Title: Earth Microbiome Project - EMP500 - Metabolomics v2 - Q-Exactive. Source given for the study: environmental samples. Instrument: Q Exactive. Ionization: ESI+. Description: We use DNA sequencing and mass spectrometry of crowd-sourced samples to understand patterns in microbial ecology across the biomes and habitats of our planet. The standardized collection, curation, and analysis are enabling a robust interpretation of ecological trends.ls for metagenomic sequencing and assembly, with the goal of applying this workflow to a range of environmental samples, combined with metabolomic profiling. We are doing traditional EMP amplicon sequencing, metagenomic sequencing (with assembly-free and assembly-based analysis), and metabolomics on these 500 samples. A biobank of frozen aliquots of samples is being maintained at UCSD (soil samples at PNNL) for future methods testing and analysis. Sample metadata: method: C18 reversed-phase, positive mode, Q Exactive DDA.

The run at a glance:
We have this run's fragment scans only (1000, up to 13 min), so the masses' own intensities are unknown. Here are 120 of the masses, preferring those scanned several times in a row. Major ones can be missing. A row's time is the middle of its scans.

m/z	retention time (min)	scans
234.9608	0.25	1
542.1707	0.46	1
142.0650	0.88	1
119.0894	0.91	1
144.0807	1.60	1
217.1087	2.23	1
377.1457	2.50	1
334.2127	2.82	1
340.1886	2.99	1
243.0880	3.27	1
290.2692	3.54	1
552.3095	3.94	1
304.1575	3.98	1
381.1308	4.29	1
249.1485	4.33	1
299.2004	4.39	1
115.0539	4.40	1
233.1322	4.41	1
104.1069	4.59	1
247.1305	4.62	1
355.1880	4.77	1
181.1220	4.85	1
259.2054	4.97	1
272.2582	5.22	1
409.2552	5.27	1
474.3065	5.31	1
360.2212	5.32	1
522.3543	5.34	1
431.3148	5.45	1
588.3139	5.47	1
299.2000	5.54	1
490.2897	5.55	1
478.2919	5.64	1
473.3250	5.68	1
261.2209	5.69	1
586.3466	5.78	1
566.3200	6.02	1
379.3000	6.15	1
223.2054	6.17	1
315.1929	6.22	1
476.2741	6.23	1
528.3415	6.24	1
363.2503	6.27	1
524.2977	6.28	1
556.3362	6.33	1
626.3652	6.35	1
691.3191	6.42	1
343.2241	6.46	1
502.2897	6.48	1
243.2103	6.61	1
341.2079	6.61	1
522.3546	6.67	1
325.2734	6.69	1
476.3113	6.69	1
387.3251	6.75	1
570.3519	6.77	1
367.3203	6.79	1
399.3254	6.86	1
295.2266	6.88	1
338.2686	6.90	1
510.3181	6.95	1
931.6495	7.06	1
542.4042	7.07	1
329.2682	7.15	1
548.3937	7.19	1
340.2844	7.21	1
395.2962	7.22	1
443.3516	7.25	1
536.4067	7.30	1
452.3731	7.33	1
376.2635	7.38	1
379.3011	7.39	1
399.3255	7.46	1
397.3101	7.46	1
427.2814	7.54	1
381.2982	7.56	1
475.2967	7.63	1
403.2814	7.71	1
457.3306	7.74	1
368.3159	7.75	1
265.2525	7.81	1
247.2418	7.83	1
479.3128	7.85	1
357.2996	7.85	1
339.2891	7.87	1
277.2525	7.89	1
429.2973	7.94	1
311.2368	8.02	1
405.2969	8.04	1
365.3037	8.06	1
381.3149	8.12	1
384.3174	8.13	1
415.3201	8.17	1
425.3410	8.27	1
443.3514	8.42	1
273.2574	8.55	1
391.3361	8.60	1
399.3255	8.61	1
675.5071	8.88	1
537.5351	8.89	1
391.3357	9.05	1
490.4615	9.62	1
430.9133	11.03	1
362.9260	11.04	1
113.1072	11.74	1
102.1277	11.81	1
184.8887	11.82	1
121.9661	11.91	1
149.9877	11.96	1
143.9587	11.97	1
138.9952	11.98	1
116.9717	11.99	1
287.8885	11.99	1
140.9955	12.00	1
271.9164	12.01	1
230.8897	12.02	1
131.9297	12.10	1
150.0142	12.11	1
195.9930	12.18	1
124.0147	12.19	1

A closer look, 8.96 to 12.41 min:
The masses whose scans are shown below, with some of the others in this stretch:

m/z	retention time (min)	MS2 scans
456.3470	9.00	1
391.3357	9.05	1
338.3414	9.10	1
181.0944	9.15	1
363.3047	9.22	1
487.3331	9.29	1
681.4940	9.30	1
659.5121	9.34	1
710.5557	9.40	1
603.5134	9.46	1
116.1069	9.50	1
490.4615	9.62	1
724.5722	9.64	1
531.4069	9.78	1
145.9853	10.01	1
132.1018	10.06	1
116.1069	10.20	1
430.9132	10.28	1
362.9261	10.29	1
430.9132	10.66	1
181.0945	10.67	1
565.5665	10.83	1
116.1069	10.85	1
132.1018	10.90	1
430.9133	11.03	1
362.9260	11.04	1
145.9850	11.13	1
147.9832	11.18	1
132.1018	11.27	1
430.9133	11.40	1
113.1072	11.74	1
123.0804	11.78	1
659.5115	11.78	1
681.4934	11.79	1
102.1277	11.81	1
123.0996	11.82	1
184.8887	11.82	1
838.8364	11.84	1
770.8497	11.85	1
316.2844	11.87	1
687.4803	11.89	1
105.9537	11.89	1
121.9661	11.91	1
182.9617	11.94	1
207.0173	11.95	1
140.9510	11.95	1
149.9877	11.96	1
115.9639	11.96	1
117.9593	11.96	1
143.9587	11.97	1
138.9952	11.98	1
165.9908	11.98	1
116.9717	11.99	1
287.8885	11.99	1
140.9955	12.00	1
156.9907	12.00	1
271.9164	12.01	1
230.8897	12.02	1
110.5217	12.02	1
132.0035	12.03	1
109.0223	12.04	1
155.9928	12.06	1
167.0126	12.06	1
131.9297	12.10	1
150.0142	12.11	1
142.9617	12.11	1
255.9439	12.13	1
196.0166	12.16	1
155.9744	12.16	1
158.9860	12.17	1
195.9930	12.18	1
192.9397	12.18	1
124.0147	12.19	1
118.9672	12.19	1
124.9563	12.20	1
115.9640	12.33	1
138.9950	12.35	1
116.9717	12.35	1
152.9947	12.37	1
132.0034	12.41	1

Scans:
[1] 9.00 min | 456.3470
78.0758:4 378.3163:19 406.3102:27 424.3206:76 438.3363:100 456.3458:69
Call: The ion is C29H46NO3+. (p = 0.99).
Peaks:
  378.3163 C27H40N+ (loss of C2H6O3)
  406.3102 C28H40NO+
  424.3206 C28H42NO2+ (loss of CH4O)
  438.3363 C29H44NO2+ (loss of H2O)
  456.3458 C29H46NO3+ precursor

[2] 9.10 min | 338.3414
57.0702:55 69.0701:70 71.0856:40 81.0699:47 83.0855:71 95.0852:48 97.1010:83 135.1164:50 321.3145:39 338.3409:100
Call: FA 22:1 amide, C22H43NO, [M+H]+ (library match). (fatty acid amide).
Peaks:
  57.0702 C4H9+
  69.0701 C5H9+
  71.0856 C5H11+
  81.0699 C6H9+
  83.0855 C6H11+
  95.0852 C7H11+
  97.1010 C7H13+
  135.1164 C10H15+
  321.3145 C22H41O+ (loss of NH3)
  338.3409 C22H44NO+ precursor

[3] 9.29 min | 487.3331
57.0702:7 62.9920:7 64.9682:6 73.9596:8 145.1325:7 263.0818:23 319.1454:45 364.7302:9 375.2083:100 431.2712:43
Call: C30H48O3P+; most likely C30H47O3P as [M+H]+. No structure assigned. (p = 0.97). Likely class: Benzene and substituted derivatives.
Possible structures for C30H47O3P [M+H]+ (probability):
  CCP(=O)(Oc1ccc(C(C)(C)C)cc1C(C)(C)C)Oc1ccc(C(C)(C)C)cc1C(C)(C)C (in silico) (0.08)
  bis(2,4-ditert-butyl-6-methylphenyl) hydrogen phosphite, Cc1cc(C(C)(C)C)cc(C(C)(C)C)c1OP(O)Oc1c(C)cc(C(C)(C)C)cc1C(C)(C)C (0.06)
  bis(2,4-ditert-butylphenyl) ethyl phosphite, CCOP(Oc1ccc(C(C)(C)C)cc1C(C)(C)C)Oc1ccc(C(C)(C)C)cc1C(C)(C)C (0.04)
  bis(2,6-ditert-butyl-4-methylphenyl) hydrogen phosphite, Cc1cc(C(C)(C)C)c(OP(O)Oc2c(C(C)(C)C)cc(C)cc2C(C)(C)C)c(C(C)(C)C)c1 (0.04)
  none of these (0.78)
Peaks:
  57.0702 C4H9+
  319.1454 C18H24O3P+ (loss of C12H24)
  375.2083 C22H32O3P+ (loss of C8H16)
  431.2712 C26H40O3P+ (loss of C4H8)

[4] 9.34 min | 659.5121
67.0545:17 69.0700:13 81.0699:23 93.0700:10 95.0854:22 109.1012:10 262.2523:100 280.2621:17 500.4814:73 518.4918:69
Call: C36H72N2O6P+; most likely C36H71N2O6P as [M+H]+. No structure assigned. (p = 0.97). Likely class: Organic phosphoric acids and derivatives.
Peaks:
  67.0545 C5H7+
  69.0700 C5H9+
  81.0699 C6H9+
  93.0700 C7H9+
  95.0854 C7H11+
  109.1012 C8H13+
  262.2523 C18H32N+
  500.4814 C34H62NO+
  518.4918 C34H64NO2+ (loss of C2H8NO4P)

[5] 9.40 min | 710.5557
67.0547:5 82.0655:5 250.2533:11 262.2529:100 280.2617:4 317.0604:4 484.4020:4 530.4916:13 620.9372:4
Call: C41H76NO8+; most likely C41H75NO8 as [M+H]+. No structure assigned. (p = 0.98). Likely class: Sphingolipids.
Peaks:
  67.0547 C5H7+
  82.0655 C5H8N+
  250.2533 C17H32N+
  262.2529 C18H32N+
  530.4916 C35H64NO2+ (loss of C6H12O6)

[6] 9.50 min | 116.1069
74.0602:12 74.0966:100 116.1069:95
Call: The ion is C6H14NO+. (p = 1.00). Likely class: Carboxylic acids and derivatives.
Peaks:
  74.0602 C3H8NO+ (loss of C3H6)
  74.0966 C4H12N+ (loss of C2H2O)
  116.1069 C6H14NO+ precursor

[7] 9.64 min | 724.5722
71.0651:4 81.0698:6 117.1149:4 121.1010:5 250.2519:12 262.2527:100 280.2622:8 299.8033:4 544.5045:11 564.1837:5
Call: A weak lead: HexCer 36:3;O2, C42H77NO8, [M+H]+. (p = 0.60).
Peaks:
  81.0698 C6H9+
  121.1010 C9H13+
  250.2519 C17H32N+
  262.2527 C18H32N+
  280.2622 C18H34NO+

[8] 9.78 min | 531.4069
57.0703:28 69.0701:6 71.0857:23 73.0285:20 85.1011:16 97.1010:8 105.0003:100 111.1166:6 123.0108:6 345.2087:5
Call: C30H58O5S, [M+H]+: CCCCCCCCCCCCOC(=O)CCSCCC(=O)OCCCCCCC(O)CCCCC or an isomer (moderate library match). Chain, branch and double-bond positions are not determined. Compound class: Carboxylic acids and derivatives.
Peaks:
  71.0857 C5H11+
  73.0285 C3H5O2+
  85.1011 C6H13+
  97.1010 C7H13+
  105.0003 C3H5O2S+
  111.1166 C8H15+
  123.0108 C3H7O3S+
  345.2087 C18H33O4S+ (loss of C12H26O)

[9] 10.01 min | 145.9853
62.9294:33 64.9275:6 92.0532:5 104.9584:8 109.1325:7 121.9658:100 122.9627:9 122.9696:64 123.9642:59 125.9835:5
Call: Likely inorganic or metal-containing ion. (p = 0.80)

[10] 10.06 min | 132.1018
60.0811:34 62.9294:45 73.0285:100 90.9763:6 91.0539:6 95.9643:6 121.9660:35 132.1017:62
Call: C6H14NO2+; most likely C6H14NO2 as [M]+. No structure assigned. (p = 0.80). Likely class: Organonitrogen compounds.
Possible structures (probability):
  2-formyloxyethyl(trimethyl)azanium, C[N+](C)(C)CCOC=O as [M]+ (0.26)
  Beta-alanine betaine, C[N+](C)(C)CCC(=O)[O-] as [M+H]+ (0.11)
  none of these (0.63)
Peaks:
  60.0811 C3H10N+ (loss of C3H4O2)
  73.0285 C3H5O2+ (loss of C3H9N)
  132.1017 C6H14NO2+ precursor

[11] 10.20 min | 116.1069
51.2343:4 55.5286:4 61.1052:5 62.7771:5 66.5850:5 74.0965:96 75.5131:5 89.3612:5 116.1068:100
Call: The ion is C6H14NO+. A better scan would help confirm this. (p = 0.98).
Peaks:
  74.0965 C4H12N+ (loss of C2H2O)
  116.1068 C6H14NO+ precursor

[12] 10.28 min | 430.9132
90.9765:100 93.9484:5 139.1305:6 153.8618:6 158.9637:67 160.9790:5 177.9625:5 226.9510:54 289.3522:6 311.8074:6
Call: Likely salt cluster ion. (p = 0.84)

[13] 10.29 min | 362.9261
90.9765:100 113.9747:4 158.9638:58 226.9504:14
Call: Likely salt cluster ion. (p = 0.94)

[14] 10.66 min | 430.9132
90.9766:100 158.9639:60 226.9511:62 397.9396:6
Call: Likely salt cluster ion. (p = 0.84)

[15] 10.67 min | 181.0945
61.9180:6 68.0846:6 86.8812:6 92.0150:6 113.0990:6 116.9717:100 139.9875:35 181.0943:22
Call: The ion is C7H14N2NaO2+. A better scan would help confirm this. Much of the strong signal is not assigned to this ion.

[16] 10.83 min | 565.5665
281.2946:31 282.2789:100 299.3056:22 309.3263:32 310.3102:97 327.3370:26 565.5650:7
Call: Likely N-[2-(hexadecanoylamino)ethyl]octadecanamide, CCCCCCCCCCCCCCCCCC(=O)NCCNC(=O)CCCCCCCCCCCCCCC or a close isomer (C36H72N2O2, [M+H]+). (p = 0.73). Likely class: Fatty Acyls.
Peaks:
  281.2946 C18H37N2+
  282.2789 C18H36NO+
  299.3056 C18H39N2O+
  309.3263 C20H41N2+
  310.3102 C20H40NO+
  327.3370 C20H43N2O+
  565.5650 C36H73N2O2+ precursor

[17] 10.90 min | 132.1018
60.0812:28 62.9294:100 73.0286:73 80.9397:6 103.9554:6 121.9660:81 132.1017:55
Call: C6H14NO2+; most likely C6H14NO2 as [M]+. No structure assigned. Much of the strong signal is not assigned to this ion.

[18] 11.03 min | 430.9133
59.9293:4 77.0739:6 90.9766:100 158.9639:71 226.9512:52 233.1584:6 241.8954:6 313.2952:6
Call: Likely salt cluster ion. (p = 0.84)

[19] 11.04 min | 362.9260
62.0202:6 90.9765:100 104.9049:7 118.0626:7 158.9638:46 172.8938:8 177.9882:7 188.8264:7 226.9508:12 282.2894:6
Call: Likely salt cluster ion. (p = 0.80)

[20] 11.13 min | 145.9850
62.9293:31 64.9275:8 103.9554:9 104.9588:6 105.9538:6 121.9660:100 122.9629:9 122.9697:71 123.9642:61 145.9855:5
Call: Likely inorganic or metal-containing ion. (p = 0.80)

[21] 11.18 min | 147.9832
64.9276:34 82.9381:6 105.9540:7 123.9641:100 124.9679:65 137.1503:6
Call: Likely inorganic or metal-containing ion. (p = 0.80)

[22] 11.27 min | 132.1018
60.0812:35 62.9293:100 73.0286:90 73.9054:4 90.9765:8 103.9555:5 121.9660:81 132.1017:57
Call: C6H14NO2+; most likely C6H14NO2 as [M]+. No structure assigned.

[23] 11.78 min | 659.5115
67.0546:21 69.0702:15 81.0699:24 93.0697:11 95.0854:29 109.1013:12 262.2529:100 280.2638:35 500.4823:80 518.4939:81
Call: C36H72N2O6P+; most likely C36H71N2O6P as [M+H]+. No structure assigned. (p = 0.97). Likely class: Organic phosphoric acids and derivatives.
Peaks:
  67.0546 C5H7+
  69.0702 C5H9+
  81.0699 C6H9+
  93.0697 C7H9+
  95.0854 C7H11+
  109.1013 C8H13+
  262.2529 C18H32N+
  280.2638 C18H34NO+
  500.4823 C34H62NO+
  518.4939 C34H64NO2+ (loss of C2H8NO4P)

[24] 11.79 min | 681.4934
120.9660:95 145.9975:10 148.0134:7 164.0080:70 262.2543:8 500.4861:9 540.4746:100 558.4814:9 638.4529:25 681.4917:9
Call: Comes out with scan 23, and the two masses fit one molecule, C36H71N2O6P, as [M+H]+ there and [M+Na]+ here. So this ion is probably C36H71N2NaO6P+.
Peaks:
  145.9975 C2H6NNaO3P+
  148.0134 C2H8NNaO3P+
  164.0080 C2H8NNaO4P+
  540.4746 C34H63NNaO2+ (loss of C2H8NO4P)
  638.4529 C34H66NNaO6P+ (loss of C2H5N)
  681.4917 C36H71N2NaO6P+ precursor

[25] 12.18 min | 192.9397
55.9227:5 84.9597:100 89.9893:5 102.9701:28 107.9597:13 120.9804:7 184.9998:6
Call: Likely inorganic or metal-containing ion. (p = 0.80)

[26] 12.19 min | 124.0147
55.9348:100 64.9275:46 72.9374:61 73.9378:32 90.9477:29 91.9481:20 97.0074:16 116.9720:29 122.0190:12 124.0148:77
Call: Likely inorganic or metal-containing ion. (p = 0.80)

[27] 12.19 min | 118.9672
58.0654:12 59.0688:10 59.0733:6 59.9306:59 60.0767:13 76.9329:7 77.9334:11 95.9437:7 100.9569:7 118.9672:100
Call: Likely inorganic or metal-containing ion. (p = 0.80)

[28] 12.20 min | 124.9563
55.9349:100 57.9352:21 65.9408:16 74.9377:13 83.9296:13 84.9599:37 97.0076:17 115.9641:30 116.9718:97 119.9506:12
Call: Likely inorganic or metal-containing ion. (p = 0.80)

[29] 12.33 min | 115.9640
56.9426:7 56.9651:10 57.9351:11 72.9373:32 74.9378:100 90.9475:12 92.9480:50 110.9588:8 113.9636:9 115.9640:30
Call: Likely inorganic or metal-containing ion. (p = 0.80)

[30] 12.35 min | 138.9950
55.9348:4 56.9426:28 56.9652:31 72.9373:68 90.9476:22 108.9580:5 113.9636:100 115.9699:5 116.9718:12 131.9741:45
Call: Likely inorganic or metal-containing ion. (p = 0.80)

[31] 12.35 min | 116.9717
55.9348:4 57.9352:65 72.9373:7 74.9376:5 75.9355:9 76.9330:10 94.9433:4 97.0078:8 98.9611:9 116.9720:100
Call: Likely inorganic or metal-containing ion. (p = 0.80)

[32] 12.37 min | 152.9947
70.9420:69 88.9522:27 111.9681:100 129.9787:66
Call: Likely inorganic or metal-containing ion. (p = 0.80)

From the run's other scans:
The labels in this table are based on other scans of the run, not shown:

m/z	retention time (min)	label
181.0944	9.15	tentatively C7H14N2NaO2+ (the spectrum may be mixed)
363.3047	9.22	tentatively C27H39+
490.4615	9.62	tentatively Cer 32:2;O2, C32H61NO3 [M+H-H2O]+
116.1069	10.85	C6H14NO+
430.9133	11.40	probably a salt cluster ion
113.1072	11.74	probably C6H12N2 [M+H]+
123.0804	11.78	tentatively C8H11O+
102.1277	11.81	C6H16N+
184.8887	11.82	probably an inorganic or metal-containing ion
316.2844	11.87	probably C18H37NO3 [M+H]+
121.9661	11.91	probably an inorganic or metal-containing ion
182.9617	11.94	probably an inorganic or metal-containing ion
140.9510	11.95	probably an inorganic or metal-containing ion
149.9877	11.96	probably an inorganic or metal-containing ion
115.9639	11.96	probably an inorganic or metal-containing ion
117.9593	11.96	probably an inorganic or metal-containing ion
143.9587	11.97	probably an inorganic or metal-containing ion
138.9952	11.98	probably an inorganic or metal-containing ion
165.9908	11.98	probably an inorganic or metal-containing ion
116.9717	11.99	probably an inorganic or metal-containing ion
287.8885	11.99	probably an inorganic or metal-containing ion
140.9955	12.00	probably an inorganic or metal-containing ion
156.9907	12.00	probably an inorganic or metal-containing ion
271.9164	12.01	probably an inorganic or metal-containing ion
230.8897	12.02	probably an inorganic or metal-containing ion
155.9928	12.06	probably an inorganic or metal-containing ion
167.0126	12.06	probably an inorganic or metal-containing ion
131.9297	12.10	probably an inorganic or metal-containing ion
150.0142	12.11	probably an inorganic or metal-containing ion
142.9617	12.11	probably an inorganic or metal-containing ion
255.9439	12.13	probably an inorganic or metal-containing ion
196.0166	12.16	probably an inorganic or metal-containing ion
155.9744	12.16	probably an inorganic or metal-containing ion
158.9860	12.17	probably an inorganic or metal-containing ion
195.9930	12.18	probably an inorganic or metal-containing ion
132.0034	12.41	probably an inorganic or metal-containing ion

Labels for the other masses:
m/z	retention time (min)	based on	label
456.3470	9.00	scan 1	C29H46NO3+
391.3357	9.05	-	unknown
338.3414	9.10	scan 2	putatively FA 22:1 amide, C22H43NO [M+H]+, usually a lab contaminant
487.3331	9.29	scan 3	probably C30H47O3P [M+H]+
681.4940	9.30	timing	probably [M+Na]+ of the molecule that gives 659.5121 (C36H71N2O6P)
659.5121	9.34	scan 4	probably C36H71N2O6P [M+H]+
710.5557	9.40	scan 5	probably C41H75NO8 [M+H]+
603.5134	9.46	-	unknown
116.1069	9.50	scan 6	C6H14NO+
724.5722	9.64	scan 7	tentatively HexCer 36:3;O2, C42H77NO8 [M+H]+
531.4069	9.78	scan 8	tentatively CCCCCCCCCCCCOC(=O)CCSCCC(=O)OCCCCCCC(O)CCCCC or an isomer, C30H58O5S [M+H]+, usually a lab contaminant
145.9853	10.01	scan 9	probably an inorganic or metal-containing ion
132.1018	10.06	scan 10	probably C6H14NO2 [M]+
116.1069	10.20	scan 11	probably C6H14NO+
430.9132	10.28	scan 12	probably a salt cluster ion
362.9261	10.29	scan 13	probably a salt cluster ion
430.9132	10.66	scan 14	probably a salt cluster ion
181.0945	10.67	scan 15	probably C7H14N2NaO2+ (the spectrum may be mixed)
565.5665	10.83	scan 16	likely N-[2-(hexadecanoylamino)ethyl]octadecanamide or an isomer, C36H72N2O2 [M+H]+, usually a lab contaminant
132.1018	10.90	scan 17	probably C6H14NO2 [M]+ (the spectrum may be mixed)
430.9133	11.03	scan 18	probably a salt cluster ion
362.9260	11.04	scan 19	probably a salt cluster ion
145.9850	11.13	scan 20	probably an inorganic or metal-containing ion
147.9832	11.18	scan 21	probably an inorganic or metal-containing ion
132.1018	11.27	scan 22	probably C6H14NO2 [M]+
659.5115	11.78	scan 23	probably C36H71N2O6P [M+H]+
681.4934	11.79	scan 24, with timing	probably [M+Na]+ of the molecule that gives 659.5115 (C36H71N2O6P)
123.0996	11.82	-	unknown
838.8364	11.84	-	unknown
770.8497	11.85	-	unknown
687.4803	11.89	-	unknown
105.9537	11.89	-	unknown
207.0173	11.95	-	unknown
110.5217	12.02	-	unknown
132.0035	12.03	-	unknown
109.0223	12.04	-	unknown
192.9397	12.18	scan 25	probably an inorganic or metal-containing ion
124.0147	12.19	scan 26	probably an inorganic or metal-containing ion
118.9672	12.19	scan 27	probably an inorganic or metal-containing ion
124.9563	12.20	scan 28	probably an inorganic or metal-containing ion
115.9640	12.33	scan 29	probably an inorganic or metal-containing ion
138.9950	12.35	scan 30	probably an inorganic or metal-containing ion
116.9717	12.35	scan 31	probably an inorganic or metal-containing ion
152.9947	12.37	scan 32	probably an inorganic or metal-containing ion

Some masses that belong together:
- At 9.34 min, 2 masses probably come from one molecule, C36H71N2O6P: 659.5121 [M+H]+ and 681.4940 [M+Na]+.
- At 11.78 min, 2 masses probably come from one molecule, C36H71N2O6P: 659.5115 [M+H]+ and 681.4934 [M+Na]+.